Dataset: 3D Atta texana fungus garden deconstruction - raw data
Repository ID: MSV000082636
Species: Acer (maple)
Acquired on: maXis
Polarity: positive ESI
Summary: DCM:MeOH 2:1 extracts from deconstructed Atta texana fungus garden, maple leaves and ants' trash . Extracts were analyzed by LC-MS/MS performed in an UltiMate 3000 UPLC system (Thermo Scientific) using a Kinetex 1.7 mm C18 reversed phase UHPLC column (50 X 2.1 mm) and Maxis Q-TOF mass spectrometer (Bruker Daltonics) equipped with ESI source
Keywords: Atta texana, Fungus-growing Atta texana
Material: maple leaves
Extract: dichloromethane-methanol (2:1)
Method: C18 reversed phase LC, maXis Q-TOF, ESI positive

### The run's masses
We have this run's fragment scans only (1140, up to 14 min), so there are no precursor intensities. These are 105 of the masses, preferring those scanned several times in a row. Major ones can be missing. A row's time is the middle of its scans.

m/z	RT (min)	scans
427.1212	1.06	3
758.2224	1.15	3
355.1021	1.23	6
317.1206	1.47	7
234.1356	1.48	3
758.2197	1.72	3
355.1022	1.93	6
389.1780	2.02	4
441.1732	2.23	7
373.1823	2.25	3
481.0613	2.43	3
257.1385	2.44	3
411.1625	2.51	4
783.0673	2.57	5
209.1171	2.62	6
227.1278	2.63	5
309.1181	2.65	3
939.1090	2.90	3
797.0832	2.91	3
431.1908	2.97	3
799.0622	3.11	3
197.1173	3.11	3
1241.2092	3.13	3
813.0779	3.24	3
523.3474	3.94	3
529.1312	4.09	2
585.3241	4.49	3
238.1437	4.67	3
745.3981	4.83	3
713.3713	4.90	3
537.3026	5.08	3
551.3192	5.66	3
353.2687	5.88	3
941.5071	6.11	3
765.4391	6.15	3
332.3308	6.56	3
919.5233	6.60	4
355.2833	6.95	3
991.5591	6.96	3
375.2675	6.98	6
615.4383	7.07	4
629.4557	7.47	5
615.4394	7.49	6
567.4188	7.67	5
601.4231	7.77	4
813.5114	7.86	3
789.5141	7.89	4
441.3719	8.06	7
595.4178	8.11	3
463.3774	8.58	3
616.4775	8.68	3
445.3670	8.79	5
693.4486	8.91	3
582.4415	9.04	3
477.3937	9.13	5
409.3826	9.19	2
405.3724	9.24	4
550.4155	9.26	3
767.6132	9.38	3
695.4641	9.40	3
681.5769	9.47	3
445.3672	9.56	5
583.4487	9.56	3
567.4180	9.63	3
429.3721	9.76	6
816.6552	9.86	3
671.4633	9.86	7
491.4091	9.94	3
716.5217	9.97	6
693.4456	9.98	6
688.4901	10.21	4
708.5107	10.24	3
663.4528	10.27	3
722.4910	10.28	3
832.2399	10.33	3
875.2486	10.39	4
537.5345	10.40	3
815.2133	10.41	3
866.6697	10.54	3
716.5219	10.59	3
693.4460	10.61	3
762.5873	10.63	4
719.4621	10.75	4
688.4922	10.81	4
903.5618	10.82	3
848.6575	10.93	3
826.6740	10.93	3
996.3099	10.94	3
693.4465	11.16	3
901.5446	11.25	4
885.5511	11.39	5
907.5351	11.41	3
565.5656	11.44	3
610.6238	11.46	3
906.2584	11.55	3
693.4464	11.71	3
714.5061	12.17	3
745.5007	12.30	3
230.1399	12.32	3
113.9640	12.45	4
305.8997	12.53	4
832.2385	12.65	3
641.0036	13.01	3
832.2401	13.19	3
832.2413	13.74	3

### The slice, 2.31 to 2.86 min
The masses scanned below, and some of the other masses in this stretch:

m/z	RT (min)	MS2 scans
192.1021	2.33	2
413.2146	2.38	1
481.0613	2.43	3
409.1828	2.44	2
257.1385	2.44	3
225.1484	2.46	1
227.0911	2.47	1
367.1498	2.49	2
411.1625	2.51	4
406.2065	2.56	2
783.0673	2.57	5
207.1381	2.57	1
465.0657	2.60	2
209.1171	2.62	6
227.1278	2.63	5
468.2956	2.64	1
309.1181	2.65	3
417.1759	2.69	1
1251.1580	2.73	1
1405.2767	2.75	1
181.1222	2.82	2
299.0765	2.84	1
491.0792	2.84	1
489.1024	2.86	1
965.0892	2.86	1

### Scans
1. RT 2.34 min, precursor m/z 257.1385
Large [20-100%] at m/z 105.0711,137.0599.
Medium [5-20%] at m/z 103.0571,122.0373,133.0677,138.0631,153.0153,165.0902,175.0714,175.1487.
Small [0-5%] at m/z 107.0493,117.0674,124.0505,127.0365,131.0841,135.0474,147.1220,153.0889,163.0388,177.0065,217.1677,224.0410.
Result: Ion formula C13H21O5+; adduct and structure open. This scan alone may not settle the call. Estimated probability 0.95.
Annotated peaks:
- 137.0599 C8H9O2+
- 165.0902 C10H13O2+ loss of C3H8O3

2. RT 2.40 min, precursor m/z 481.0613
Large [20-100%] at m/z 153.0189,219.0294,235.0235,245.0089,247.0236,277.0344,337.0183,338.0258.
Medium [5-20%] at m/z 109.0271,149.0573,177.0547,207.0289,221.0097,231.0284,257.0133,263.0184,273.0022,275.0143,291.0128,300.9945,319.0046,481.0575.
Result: Ion formula probably C20H17O14+. Estimated probability 0.59.
Annotated peaks:
- 153.0189 C7H5O4+
- 177.0547 C10H9O3+
- 207.0289 C10H7O5+
- 219.0294 C11H7O5+
- 231.0284 C12H7O5+
- 235.0235 C11H7O6+
- 247.0236 C12H7O6+
- 257.0133 C6H9O11+
- 263.0184 C12H7O7+
- 277.0344 C13H9O7+
- 291.0128 C13H7O8+
- 337.0183 C14H9O10+
- 338.0258 C14H10O10+•
- 481.0575 C20H17O14+ precursor

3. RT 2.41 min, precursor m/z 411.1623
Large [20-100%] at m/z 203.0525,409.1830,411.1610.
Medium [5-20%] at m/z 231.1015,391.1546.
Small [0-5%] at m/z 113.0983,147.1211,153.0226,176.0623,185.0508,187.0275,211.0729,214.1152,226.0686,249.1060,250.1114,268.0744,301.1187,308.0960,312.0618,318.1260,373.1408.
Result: Ion formula C18H28NaO9+; adduct and structure open. This scan alone may not settle the call.

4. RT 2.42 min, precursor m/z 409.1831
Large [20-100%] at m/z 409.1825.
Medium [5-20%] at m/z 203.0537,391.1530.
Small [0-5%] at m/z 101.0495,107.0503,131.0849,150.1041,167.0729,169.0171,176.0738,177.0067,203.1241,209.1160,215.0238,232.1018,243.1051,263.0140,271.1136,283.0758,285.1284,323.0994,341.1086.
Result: Ion formula probably C19H30NaO8+. This scan alone may not settle the call.

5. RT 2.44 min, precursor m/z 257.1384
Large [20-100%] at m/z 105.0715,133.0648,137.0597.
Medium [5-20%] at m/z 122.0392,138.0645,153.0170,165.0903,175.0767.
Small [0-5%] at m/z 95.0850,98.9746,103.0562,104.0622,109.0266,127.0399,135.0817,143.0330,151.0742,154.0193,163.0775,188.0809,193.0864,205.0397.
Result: Ion formula C13H21O5+; adduct and structure open. This scan alone may not settle the call. Estimated probability 0.93.
Annotated peaks:
- 133.0648 C9H9O+
- 137.0597 C8H9O2+
- 165.0903 C10H13O2+ loss of C3H8O3

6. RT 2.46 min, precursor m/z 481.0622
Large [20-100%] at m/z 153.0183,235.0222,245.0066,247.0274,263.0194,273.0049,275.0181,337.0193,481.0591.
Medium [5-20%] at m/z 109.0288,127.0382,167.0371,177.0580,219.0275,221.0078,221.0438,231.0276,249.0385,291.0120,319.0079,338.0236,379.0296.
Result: Ion formula probably C20H17O14+. Estimated probability 0.59.
Annotated peaks:
- 109.0288 C6H5O2+
- 127.0382 C6H7O3+
- 153.0183 C7H5O4+
- 221.0438 C11H9O5+
- 249.0385 C12H9O6+
- 263.0194 C12H7O7+
- 275.0181 C13H7O7+
- 337.0193 C14H9O10+
- 379.0296 C16H11O11+
- 481.0591 C20H17O14+ precursor

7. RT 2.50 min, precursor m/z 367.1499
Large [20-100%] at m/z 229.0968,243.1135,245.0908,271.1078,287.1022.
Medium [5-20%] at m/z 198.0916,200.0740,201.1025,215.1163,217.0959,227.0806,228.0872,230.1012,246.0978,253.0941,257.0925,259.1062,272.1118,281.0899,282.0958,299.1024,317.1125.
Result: Likely formula C17H22N2O7 ([M+H]+, ion C17H23N2O7+). Estimated probability 0.80.
Annotated peaks:
- 198.0916 C13H12NO+
- 201.1025 C12H13N2O+
- 228.0872 C10H14NO5+
- 229.0968 C13H13N2O2+
- 243.1135 C14H15N2O2+
- 245.0908 C10H15NO6+•
- 246.0978 C10H16NO6+
- 257.0925 C14H13N2O3+
- 271.1078 C15H15N2O3+
- 281.0899 C13H15NO6+•
- 287.1022 C15H15N2O4+
- 299.1024 C16H15N2O4+
- 317.1125 C16H17N2O5+

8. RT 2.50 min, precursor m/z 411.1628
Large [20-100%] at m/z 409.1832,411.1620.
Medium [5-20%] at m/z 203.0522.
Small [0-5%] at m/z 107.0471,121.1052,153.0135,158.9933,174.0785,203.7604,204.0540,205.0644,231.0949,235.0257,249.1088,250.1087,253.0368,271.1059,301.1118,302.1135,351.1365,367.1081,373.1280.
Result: Likely formula C18H28O9 ([M+Na]+, ion C18H28NaO9+).

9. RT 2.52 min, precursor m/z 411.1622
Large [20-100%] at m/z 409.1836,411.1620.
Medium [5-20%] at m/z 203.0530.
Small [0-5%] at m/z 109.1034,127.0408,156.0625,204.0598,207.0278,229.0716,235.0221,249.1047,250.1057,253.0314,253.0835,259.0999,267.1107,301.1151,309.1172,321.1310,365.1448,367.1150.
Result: Ion formula C18H28NaO9+; adduct and structure open. This scan alone may not settle the call.

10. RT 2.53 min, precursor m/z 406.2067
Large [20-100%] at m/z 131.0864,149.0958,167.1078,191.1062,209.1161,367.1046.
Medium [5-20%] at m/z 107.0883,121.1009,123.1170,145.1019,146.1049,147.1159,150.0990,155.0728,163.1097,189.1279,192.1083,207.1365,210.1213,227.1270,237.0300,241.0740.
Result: Elutes with scan 8, and together they fit one molecule, C18H28O9, as [M+Na]+ there and [M+NH4]+ here. So this ion is probably C18H32NO9+.
Annotated peaks:
- 121.1009 C9H13+
- 123.1170 C9H15+
- 131.0864 C10H11+
- 145.1019 C11H13+
- 149.0958 C10H13O+
- 155.0728 C11H9N+•
- 167.1078 C10H15O2+
- 189.1279 C13H17O+
- 191.1062 C12H15O2+
- 227.1270 C12H19O4+

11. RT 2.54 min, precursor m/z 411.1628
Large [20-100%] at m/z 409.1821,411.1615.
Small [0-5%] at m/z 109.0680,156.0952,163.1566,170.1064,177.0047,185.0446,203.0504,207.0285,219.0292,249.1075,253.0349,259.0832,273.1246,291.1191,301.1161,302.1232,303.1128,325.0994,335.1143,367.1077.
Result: Likely formula C18H28O9 ([M+Na]+, ion C18H28NaO9+).

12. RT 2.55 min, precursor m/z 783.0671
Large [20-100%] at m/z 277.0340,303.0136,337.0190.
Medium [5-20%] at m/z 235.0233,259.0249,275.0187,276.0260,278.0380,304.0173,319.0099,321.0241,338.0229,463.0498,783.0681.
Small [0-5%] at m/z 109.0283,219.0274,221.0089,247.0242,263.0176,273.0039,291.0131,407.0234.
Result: Likely formula C34H22O22 ([M+H]+, ion C34H23O22+). Estimated probability 0.70. Class: Tannins.
Annotated peaks:
- 109.0283 C6H5O2+
- 235.0233 C11H7O6+
- 259.0249 C13H7O6+
- 275.0187 C13H7O7+
- 277.0340 C13H9O7+
- 321.0241 C14H9O9+
- 337.0190 C14H9O10+
- 407.0234 C17H11O12+
- 463.0498 C20H15O13+
- 783.0681 C34H23O22+ precursor

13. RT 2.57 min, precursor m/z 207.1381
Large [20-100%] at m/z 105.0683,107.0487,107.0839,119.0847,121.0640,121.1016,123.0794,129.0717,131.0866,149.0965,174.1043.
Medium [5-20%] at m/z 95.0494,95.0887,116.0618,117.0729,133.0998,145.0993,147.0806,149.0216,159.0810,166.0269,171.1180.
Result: Likely formula C13H18O2 ([M+H]+, ion C13H19O2+).

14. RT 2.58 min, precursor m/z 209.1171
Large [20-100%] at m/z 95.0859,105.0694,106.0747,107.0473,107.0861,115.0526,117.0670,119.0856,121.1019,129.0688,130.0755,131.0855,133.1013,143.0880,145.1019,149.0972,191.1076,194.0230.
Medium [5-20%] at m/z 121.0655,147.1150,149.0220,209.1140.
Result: Likely formula C12H16O3 ([M+H]+, ion C12H17O3+). This scan alone may not settle the call. Estimated probability 0.78.
Annotated peaks:
- 95.0859 C7H11+
- 105.0694 C8H9+
- 107.0861 C8H11+
- 119.0856 C9H11+ loss of C3H6O3
- 121.0655 C8H9O+ loss of C4H8O2
- 121.1019 C9H13+ loss of C3H4O3
- 131.0855 C10H11+ loss of C2H6O3
- 133.1013 C10H13+ loss of C2H4O3
- 145.1019 C11H13+ loss of CH2O2 + H2O
- 149.0972 C10H13O+ loss of C2H4O2
- 191.1076 C12H15O2+ loss of H2O

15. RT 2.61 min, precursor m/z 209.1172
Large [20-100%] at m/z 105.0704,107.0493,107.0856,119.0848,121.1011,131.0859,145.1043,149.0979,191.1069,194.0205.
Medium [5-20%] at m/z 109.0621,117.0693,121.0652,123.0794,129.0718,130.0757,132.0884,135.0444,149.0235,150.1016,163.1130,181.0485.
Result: Likely formula C12H16O3 ([M+H]+, ion C12H17O3+). This scan alone may not settle the call. Estimated probability 0.78.
Annotated peaks:
- 105.0704 C8H9+
- 107.0493 C7H7O+
- 107.0856 C8H11+
- 117.0693 C9H9+ loss of C3H8O3
- 119.0848 C9H11+ loss of C3H6O3
- 121.0652 C8H9O+ loss of C4H8O2
- 121.1011 C9H13+ loss of C3H4O3
- 131.0859 C10H11+ loss of C2H6O3
- 135.0444 C8H7O2+ loss of C4H10O
- 191.1069 C12H15O2+ loss of H2O

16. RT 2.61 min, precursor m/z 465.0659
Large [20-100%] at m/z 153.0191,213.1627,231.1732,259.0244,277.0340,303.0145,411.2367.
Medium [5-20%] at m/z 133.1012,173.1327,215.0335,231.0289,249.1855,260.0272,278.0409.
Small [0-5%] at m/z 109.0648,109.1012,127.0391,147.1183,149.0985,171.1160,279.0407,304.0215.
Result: Likely formula C20H16O13 ([M+H]+, ion C20H17O13+). Estimated probability 0.77. Class: Tannins.
Annotated peaks:
- 153.0191 C7H5O4+
- 215.0335 C12H7O4+
- 231.0289 C12H7O5+
- 259.0244 C13H7O6+
- 277.0340 C13H9O7+

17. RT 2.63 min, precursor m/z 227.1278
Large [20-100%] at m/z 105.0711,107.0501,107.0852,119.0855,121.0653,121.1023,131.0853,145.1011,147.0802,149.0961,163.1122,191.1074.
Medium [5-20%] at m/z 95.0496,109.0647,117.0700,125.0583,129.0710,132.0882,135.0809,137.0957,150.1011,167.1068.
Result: [M+H]+ of C12H18O4. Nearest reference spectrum 12-hydroxyjasmonic acid, O=C(O)CC1CCC(=O)C1CC=CCCO; the fit is partial, so an isomer is as likely. Belongs to Lipids and lipid-like molecules / Fatty Acyls.
Annotated peaks:
- 95.0496 C6H7O+
- 107.0501 C7H7O+
- 107.0852 C8H11+
- 109.0647 C7H9O+
- 117.0700 C9H9+
- 119.0855 C9H11+
- 121.0653 C8H9O+
- 121.1023 C9H13+
- 129.0710 C10H9+
- 131.0853 C10H11+
- 137.0957 C9H13O+ loss of C3H6O3
- 145.1011 C11H13+
- 147.0802 C10H11O+
- 149.0961 C10H13O+ loss of C2H6O3
- 163.1122 C11H15O+ loss of CH2O2 + H2O
- 167.1068 C10H15O2+ loss of C2H4O2
- 191.1074 C12H15O2+ loss of 2 H2O

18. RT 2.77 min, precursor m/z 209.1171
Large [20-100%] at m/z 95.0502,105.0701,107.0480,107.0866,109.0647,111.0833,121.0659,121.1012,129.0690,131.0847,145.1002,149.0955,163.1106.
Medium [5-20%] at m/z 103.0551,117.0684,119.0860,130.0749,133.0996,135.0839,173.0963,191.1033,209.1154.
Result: Appears at about the same time as scan 17, and the two masses fit one molecule, C12H18O4, as [M+H]+ there and [M+H-H2O]+ here. So this ion is probably C12H17O3+.
Annotated peaks:
- 95.0502 C6H7O+
- 103.0551 C8H7+
- 105.0701 C8H9+
- 107.0866 C8H11+
- 109.0647 C7H9O+
- 119.0860 C9H11+ loss of C3H6O3
- 121.0659 C8H9O+ loss of C4H8O2
- 121.1012 C9H13+ loss of C3H4O3
- 149.0955 C10H13O+ loss of C2H4O2
- 173.0963 C12H13O+ loss of 2 H2O
- 209.1154 C12H17O3+ precursor

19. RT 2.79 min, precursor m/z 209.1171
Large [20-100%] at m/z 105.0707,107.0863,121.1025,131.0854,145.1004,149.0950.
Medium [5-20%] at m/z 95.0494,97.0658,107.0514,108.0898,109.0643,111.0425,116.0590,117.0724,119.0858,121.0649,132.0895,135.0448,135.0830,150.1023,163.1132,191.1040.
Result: Comes out with scan 17, and together they fit one molecule, C12H18O4, as [M+H]+ there and [M+H-H2O]+ here. That would make the ion C12H17O3+.
Annotated peaks:
- 95.0494 C6H7O+
- 97.0658 C6H9O+
- 105.0707 C8H9+
- 107.0863 C8H11+
- 109.0643 C7H9O+
- 119.0858 C9H11+ loss of C3H6O3
- 121.0649 C8H9O+ loss of C4H8O2
- 131.0854 C10H11+ loss of C2H6O3
- 135.0448 C8H7O2+ loss of C4H10O
- 145.1004 C11H13+ loss of CH2O2 + H2O

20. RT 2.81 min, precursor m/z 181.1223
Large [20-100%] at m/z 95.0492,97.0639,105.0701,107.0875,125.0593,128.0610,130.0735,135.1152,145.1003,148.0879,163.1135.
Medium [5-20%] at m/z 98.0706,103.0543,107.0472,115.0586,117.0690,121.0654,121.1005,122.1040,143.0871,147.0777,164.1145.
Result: Ion formula probably C11H17O2+. The call may need more than this one scan. Estimated probability 0.80.
Annotated peaks:
- 95.0492 C6H7O+ loss of C5H10O
- 97.0639 C6H9O+ loss of C5H8O
- 103.0543 C8H7+
- 105.0701 C8H9+ loss of C3H8O2
- 121.0654 C8H9O+ loss of C3H8O
- 121.1005 C9H13+ loss of C2H4O2
- 125.0593 C7H9O2+ loss of C4H8
- 148.0879 C10H12O+•
Possible structures for C11H16O2 [M+H]+ (probability):
- 3-methyl-1-(7-oxabicyclo[2.2.1]heptan-2-yl)but-2-en-1-one, CC(C)=CC(=O)C1CC2CCC1O2, p=0.07
- 2,2-dimethyl-5,6,7,8-tetrahydro-3H-chromen-4-one, CC1(C)CC(=O)C2=C(CCCC2)O1, p=0.04
- something else, p=0.89

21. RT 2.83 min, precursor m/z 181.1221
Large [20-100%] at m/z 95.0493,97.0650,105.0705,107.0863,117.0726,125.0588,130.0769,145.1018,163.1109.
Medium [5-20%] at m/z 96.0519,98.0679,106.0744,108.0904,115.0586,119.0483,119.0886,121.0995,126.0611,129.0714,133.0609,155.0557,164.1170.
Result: Neutral losses: H2O to 163.1109, 2 H2O to 145.1018, C4H8 to 125.0588. Fragments with one fitting formula: 107.0863 C8H11+, 105.0705 C8H9+, 97.0650 C6H9O+, 95.0493 C6H7O+.

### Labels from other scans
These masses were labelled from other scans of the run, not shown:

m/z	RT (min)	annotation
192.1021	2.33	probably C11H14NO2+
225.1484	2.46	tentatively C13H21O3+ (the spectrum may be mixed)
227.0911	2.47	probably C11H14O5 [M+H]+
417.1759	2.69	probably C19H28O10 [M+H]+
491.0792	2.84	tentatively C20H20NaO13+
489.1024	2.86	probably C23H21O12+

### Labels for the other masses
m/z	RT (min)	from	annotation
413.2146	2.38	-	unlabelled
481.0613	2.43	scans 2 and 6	tentatively C20H17O14+
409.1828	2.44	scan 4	tentatively C19H30NaO8+
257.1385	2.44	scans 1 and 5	probably C13H21O5+
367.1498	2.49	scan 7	probably C17H22N2O7 [M+H]+
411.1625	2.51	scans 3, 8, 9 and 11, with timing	probably [M+Na]+ of the molecule that gives 406.2065 (C18H28O9)
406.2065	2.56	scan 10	probably C18H28O9 [M+NH4]+
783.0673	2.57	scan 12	probably C34H22O22 [M+H]+
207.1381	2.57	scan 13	probably C13H18O2 [M+H]+
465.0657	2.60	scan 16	probably C20H16O13 [M+H]+
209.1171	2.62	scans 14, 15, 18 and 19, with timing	probably [M+H-H2O]+ of the molecule that gives 227.1278 (tentatively 12-hydroxyjasmonic acid or an isomer)
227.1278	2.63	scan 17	tentatively 12-hydroxyjasmonic acid or an isomer, C12H18O4 [M+H]+
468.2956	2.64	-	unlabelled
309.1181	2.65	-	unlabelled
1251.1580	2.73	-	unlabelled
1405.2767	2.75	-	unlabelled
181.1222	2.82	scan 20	tentatively C11H17O2+
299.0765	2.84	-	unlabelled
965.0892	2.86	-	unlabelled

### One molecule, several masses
- At 2.56 min, 2 masses probably come from one molecule, C18H28O9: 406.2065 [M+NH4]+ and 411.1625 [M+Na]+.
- At 2.63 min, 2 masses probably come from one molecule, tentatively 12-hydroxyjasmonic acid or an isomer (C12H18O4): 227.1278 [M+H]+ and 209.1171 [M+H-H2O]+.